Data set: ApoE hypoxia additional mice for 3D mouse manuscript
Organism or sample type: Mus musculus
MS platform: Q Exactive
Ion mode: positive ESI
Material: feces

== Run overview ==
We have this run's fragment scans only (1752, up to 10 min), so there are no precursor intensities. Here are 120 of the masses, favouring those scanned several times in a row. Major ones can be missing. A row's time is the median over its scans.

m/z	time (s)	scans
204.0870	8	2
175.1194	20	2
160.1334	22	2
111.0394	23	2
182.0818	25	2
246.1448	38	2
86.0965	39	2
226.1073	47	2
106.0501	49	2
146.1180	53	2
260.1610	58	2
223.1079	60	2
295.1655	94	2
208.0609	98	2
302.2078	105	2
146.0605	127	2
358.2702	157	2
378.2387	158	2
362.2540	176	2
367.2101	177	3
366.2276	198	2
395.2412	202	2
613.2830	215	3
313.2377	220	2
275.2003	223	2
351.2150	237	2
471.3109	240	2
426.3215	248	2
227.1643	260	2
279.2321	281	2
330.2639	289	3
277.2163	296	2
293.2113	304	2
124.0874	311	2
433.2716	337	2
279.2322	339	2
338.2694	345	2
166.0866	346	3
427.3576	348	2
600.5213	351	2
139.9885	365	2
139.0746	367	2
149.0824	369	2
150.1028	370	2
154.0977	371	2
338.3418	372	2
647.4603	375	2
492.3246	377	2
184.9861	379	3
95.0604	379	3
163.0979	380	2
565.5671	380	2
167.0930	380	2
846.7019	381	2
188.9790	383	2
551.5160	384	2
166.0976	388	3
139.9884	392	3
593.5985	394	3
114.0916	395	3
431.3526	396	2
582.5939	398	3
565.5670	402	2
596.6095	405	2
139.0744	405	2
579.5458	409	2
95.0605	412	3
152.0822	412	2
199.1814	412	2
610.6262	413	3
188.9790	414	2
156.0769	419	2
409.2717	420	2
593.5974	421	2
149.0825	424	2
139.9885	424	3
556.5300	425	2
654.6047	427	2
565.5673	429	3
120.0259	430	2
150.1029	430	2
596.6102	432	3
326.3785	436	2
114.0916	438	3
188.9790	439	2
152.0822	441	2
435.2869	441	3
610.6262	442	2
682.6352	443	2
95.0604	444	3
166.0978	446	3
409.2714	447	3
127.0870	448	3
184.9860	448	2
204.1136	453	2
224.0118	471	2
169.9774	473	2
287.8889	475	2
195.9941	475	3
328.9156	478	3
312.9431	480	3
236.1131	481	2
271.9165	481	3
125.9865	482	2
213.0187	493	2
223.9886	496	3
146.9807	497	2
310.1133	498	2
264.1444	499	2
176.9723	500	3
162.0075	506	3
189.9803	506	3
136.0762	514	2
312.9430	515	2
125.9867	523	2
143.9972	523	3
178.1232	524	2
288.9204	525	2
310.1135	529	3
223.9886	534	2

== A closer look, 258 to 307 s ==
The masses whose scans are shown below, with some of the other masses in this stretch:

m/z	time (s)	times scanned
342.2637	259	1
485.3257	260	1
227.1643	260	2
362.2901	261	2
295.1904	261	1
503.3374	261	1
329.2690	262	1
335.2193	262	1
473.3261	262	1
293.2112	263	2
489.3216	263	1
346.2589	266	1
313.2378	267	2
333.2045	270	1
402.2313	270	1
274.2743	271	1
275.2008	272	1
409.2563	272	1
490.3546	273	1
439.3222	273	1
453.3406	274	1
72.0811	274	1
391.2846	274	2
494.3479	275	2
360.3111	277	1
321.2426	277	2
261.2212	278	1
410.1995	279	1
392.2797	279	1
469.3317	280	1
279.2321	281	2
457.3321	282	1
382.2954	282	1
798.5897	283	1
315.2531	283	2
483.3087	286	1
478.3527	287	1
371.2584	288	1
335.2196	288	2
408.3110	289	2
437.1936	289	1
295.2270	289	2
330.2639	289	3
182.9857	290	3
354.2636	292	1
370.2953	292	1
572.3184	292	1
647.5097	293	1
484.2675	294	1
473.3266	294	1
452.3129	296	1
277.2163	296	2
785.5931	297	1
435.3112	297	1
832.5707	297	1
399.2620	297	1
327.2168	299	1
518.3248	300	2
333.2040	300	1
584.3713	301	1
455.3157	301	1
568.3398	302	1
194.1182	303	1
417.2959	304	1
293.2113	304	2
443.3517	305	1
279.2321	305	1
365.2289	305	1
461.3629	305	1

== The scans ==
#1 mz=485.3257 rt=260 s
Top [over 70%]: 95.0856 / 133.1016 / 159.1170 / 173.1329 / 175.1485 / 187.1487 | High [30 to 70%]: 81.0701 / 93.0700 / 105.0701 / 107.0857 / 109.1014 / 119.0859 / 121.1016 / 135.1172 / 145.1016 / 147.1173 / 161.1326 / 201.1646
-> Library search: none. No formula scored well. Small ions: 173.1329 C13H17+, 159.1170 C12H15+, 145.1016 C11H13+, 133.1016 C10H13+, 95.0856 C7H11+.

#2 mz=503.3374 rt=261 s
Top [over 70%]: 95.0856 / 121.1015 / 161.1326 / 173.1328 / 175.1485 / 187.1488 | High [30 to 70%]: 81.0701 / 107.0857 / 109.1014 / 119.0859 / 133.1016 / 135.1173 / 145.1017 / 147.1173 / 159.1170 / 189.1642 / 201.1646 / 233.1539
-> [M+H]+ of C30H46O6. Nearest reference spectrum ilexgeninA, CC1CCC2(C(=O)O)CCC3(C)C(=CCC4C5(C)CCC(O)C(C)(C(=O)O)C5CCC43C)C2C1(C)O; the fit is partial, so an isomer is as likely.

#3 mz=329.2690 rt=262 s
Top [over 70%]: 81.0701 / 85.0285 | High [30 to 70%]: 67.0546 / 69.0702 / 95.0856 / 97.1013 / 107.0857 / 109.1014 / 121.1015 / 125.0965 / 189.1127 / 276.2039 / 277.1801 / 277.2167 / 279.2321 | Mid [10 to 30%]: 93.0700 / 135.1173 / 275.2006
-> C19H37O4+; most likely C19H36O4 as [M+H]+. No structure assigned. Confidence 0.73.

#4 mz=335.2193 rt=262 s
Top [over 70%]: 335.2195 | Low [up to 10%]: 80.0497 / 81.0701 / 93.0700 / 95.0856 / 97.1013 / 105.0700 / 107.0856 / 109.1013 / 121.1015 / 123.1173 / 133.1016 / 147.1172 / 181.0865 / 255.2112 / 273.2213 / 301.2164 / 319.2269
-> Composition C18H32NaO4+; not identified further. Another ion of the same compound would help confirm this. Confidence 0.98.

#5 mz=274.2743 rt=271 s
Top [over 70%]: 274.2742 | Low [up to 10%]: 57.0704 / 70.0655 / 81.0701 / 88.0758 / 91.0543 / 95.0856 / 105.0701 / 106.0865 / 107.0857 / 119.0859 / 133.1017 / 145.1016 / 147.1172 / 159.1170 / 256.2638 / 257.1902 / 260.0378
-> Composition C16H36NO2+; not identified further.

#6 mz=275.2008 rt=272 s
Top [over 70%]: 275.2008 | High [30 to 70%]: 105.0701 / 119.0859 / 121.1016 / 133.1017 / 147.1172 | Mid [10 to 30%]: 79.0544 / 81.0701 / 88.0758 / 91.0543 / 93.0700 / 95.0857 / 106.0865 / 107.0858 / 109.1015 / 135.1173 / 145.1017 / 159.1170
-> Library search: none. No formula scored well. Small ions: 147.1172 C11H15+, 133.1017 C10H13+, 121.1016 C9H13+, 119.0859 C9H11+, 105.0701 C8H9+.

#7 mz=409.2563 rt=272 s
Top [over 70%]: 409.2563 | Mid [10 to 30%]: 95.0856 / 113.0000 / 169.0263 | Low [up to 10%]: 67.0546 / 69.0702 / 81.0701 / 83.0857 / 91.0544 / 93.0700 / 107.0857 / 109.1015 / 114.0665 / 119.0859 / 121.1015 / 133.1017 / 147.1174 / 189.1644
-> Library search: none. No formula scored well. Small ions: 133.1017 C10H13+, 109.1015 C8H13+, 95.0856 C7H11+, 81.0701 C6H9+, 67.0546 C5H7+.

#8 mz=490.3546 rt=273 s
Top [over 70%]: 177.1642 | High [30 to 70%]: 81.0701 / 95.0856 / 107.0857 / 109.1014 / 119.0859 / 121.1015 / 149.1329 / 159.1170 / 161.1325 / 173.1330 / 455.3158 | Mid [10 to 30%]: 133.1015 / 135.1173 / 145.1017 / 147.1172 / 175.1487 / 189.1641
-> C29H48NO5+; most likely C29H44O5 as [M+NH4]+. No structure assigned. Confidence 0.90.

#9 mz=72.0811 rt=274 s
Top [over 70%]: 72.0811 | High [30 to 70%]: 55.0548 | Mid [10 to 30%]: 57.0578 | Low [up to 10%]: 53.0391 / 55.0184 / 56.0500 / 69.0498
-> Composition C4H10N+; not identified further. May be an in-source fragment. Confidence 1.00.

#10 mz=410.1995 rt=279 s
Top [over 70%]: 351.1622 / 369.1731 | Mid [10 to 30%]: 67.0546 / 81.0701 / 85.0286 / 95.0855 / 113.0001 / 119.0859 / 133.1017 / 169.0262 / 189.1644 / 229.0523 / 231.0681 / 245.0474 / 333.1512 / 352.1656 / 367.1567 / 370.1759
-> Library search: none. No formula scored well. Small ions: 133.1017 C10H13+, 119.0859 C9H11+, 95.0855 C7H11+, 85.0286 C4H5O2+, 81.0701 C6H9+.

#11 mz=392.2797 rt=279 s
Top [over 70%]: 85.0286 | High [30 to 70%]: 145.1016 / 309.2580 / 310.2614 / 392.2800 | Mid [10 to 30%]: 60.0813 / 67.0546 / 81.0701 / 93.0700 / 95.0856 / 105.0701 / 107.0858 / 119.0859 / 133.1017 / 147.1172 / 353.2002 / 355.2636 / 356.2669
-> Tentative composition C23H38NO4+. Another ion of the same compound would help confirm this. Confidence 0.53.

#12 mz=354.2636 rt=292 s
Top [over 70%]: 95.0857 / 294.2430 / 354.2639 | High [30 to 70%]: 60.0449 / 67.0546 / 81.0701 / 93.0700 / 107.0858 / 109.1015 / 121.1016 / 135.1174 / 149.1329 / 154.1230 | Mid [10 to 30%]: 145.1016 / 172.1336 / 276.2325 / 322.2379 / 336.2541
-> Composition C20H36NO4+; not identified further. Confidence 1.00.

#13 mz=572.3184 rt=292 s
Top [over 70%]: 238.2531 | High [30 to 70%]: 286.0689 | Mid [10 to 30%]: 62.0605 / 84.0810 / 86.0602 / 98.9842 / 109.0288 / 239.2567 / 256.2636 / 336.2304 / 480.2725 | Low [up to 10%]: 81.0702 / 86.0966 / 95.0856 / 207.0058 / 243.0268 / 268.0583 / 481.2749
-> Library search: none. No formula scored well. Small ions: 109.0288 C6H5O2+, 86.0602 C4H8NO+, 84.0810 C5H10N+, 81.0702 C6H9+, 62.0605 C2H8NO+. Possible markers: 84.0810 (lysine or pipecolate immonium).

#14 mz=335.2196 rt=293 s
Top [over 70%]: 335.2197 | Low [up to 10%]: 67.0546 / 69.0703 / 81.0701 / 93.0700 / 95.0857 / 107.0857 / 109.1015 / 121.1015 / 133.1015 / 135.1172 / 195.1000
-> C18H32NaO4+; most likely C18H32O4 as [M+Na]+. No structure assigned. Confidence 0.85.
Structure candidates for C18H32O4 [M+Na]+, most likely first:
9-hydroxy-9-[(1E,3Z)-nona-1,3-dienoxy]nonanoic acid, CCCCCC=CC=COC(O)CCCCCCCC(=O)O: 0.06
CCCCCC1OC1CC1OC1CCCCCCCC(=O)O: 0.05
none of these: 0.89

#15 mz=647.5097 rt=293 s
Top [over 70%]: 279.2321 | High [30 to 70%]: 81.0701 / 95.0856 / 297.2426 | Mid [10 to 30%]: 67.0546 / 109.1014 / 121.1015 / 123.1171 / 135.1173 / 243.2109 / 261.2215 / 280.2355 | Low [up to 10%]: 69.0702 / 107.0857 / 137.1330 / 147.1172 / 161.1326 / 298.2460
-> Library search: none. Formula candidates: C36H71O9+, score 0.86. The first would be C36H70O9 as [M+H]+. Small ions: 123.1171 C9H15+, 109.1014 C8H13+, 95.0856 C7H11+, 81.0701 C6H9+, 67.0546 C5H7+.

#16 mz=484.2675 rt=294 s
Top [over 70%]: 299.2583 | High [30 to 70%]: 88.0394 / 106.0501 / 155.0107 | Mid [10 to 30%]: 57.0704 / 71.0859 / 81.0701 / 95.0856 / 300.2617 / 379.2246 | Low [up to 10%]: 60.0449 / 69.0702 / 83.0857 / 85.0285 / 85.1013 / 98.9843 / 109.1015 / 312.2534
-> A weak lead: LPS 15:0, C21H42NO9P, [M+H]+. Confidence 0.59.

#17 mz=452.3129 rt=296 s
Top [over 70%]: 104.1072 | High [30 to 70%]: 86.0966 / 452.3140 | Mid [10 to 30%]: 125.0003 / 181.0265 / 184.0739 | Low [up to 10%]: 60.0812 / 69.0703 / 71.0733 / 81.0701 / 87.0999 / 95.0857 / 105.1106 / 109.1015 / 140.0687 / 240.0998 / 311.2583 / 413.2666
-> C22H47NO6P+; most likely C22H46NO6P as [M+H]+. No structure assigned. Confidence 0.98.

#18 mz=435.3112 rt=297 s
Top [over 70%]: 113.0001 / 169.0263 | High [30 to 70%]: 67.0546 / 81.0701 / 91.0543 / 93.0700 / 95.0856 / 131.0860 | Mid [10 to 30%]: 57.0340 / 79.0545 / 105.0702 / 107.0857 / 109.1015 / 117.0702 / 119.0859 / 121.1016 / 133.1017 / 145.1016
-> C26H43O5+; most likely C26H42O5 as [M+H]+. No structure assigned. This scan alone may not settle the call. Confidence 0.72.

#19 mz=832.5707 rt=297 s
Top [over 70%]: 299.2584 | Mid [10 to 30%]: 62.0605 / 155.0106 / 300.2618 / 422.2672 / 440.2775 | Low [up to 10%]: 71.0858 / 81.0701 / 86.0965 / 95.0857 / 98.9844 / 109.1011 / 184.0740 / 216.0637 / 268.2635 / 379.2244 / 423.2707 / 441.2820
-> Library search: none. No formula scored well. Small ions: 86.0965 C5H12N+, 62.0605 C2H8NO+.

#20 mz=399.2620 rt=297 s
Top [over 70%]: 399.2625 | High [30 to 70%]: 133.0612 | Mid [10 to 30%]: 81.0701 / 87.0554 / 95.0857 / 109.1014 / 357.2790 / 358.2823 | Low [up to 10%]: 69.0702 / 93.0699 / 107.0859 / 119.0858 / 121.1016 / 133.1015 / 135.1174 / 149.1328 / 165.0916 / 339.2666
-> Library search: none. No formula scored well. Small ions: 135.1174 C10H15+, 109.1014 C8H13+, 95.0857 C7H11+, 87.0554 C3H7N2O+, 81.0701 C6H9+.

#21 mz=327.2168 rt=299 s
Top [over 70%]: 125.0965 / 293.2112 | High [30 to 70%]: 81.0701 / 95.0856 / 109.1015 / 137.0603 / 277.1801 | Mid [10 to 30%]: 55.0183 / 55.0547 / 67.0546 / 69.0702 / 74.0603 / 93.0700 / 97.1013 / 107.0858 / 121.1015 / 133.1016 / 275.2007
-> Tentative composition C18H31O5+. Confidence 0.80.

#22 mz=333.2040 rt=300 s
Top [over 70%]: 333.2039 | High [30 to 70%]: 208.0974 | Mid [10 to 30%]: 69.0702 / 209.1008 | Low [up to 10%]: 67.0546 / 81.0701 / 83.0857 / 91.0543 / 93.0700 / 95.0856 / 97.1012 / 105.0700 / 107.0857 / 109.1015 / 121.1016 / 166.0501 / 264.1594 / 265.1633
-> Tentative composition C18H30NaO4+.

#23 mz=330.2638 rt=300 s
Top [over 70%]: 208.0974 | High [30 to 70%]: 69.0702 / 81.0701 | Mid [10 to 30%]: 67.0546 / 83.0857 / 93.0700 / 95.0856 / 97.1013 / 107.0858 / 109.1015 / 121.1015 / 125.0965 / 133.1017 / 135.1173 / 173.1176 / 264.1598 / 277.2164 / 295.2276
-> Comes out with scan 14, and together they fit one molecule, C18H32O4, as [M+Na]+ there and [M+NH4]+ here. That would make the ion C18H36NO4+.

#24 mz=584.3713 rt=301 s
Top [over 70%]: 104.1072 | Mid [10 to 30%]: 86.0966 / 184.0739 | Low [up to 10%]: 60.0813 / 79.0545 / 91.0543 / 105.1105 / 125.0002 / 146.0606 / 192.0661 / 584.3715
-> Tentative composition C31H55NO7P+. Confidence 0.78.

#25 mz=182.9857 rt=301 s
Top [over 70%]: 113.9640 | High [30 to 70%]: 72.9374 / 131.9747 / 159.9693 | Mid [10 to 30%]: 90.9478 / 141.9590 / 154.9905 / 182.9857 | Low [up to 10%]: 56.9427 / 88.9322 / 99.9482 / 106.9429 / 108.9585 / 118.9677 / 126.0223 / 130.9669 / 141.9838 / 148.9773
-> Reads as inorganic or metal-containing ion. Confidence 0.80.

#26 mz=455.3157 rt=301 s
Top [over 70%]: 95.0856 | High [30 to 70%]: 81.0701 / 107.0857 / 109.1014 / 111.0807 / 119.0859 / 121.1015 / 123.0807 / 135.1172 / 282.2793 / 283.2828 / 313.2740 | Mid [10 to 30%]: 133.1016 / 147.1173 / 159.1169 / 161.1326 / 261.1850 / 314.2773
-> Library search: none. No formula scored well. Small ions: 123.0807 C8H11O+, 111.0807 C7H11O+, 109.1014 C8H13+, 107.0857 C8H11+, 95.0856 C7H11+.

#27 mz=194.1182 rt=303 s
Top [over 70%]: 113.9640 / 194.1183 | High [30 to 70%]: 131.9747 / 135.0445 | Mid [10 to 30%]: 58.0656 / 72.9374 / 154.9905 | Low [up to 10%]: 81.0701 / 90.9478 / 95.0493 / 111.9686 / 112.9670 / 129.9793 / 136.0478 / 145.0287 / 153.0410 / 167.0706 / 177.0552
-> Tentative composition C11H16NO2+. Some main peaks are unassigned, so the spectrum may be mixed.

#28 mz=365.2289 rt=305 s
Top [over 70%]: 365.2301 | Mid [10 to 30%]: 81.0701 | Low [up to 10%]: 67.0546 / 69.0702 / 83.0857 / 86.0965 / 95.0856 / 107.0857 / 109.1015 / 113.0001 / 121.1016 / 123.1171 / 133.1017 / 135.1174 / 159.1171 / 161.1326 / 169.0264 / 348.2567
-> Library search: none. Formula candidates: C16H33N2O7+, score 0.48. Small ions: 109.1015 C8H13+, 95.0856 C7H11+, 86.0965 C5H12N+, 81.0701 C6H9+, 69.0702 C5H9+. Possible markers: 86.0965 (leucine or isoleucine immonium).

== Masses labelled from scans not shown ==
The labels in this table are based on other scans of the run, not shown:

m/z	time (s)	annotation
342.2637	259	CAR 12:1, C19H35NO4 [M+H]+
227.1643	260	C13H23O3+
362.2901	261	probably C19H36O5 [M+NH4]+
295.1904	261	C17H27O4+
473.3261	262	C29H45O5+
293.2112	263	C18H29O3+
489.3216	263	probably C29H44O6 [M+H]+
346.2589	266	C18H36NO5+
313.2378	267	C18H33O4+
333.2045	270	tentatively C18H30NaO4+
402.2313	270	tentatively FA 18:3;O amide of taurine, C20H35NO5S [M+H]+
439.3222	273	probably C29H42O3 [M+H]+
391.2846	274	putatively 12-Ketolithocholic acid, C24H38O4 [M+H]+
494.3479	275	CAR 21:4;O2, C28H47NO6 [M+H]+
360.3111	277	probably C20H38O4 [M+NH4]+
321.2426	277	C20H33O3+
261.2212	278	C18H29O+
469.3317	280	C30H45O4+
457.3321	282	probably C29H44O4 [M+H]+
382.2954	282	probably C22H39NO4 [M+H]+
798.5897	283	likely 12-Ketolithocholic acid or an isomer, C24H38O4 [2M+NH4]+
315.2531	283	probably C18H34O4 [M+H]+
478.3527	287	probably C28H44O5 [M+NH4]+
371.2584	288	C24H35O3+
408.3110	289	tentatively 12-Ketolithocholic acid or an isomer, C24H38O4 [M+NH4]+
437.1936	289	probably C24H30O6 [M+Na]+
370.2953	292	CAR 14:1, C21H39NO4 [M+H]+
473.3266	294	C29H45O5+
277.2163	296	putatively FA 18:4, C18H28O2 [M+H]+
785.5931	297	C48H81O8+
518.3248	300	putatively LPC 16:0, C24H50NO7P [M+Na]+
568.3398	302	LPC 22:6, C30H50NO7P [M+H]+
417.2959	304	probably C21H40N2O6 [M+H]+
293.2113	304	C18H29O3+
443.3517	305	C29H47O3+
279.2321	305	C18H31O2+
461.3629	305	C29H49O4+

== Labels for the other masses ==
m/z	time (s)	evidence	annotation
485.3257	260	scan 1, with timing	probably [M+H-H2O]+ of the molecule that gives 503.3374 (tentatively ilexgeninA or an isomer)
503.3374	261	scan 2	tentatively ilexgeninA or an isomer, C30H46O6 [M+H]+
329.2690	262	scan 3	probably C19H36O4 [M+H]+
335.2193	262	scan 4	probably C18H32NaO4+
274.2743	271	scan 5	probably C16H36NO2+
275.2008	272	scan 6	unknown
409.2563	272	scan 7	unknown
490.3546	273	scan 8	probably C29H44O5 [M+NH4]+
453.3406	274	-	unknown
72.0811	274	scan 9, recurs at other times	C4H10N+ (perhaps background, or a peak's tail)
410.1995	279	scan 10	unknown
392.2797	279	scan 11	tentatively C23H38NO4+
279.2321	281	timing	probably [M+H-2H2O]+ of the molecule that gives 315.2531 (C18H34O4)
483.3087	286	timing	probably [M+Na]+ of the molecule that gives 478.3527 (C28H44O5)
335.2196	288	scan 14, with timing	probably [M+Na]+ of the molecule that gives 330.2639 (C18H32O4)
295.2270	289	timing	probably [M+H-H2O]+ of the molecule that gives 330.2639 (C18H32O4)
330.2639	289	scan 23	probably C18H32O4 [M+NH4]+
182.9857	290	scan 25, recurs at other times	probably an inorganic or metal-containing ion (perhaps background, or a peak's tail)
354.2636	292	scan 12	C20H36NO4+
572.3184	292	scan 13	unknown
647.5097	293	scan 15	unknown
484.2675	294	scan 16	tentatively LPS 15:0, C21H42NO9P [M+H]+
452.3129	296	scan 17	probably C22H46NO6P [M+H]+
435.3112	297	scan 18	probably C26H42O5 [M+H]+
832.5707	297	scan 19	unknown
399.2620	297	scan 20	unknown
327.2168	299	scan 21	tentatively C18H31O5+
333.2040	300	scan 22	tentatively C18H30NaO4+
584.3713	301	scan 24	tentatively C31H55NO7P+
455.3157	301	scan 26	unknown
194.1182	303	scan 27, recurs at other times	tentatively C11H16NO2+ (the spectrum may be mixed) (perhaps background, or a peak's tail)
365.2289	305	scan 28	unknown

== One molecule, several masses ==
- At 261 s, 2 masses probably come from one molecule, tentatively ilexgeninA or an isomer (C30H46O6): 503.3374 [M+H]+ and 485.3257 [M+H-H2O]+.
- At 283 s, 2 masses probably come from one molecule, C18H34O4: 315.2531 [M+H]+ and 279.2321 [M+H-2H2O]+.
- At 287 s, 2 masses probably come from one molecule, C28H44O5: 478.3527 [M+NH4]+ and 483.3087 [M+Na]+.
- At 289 s, 3 masses probably come from one molecule, C18H32O4: 330.2639 [M+NH4]+, 335.2196 [M+Na]+ and 295.2270 [M+H-H2O]+.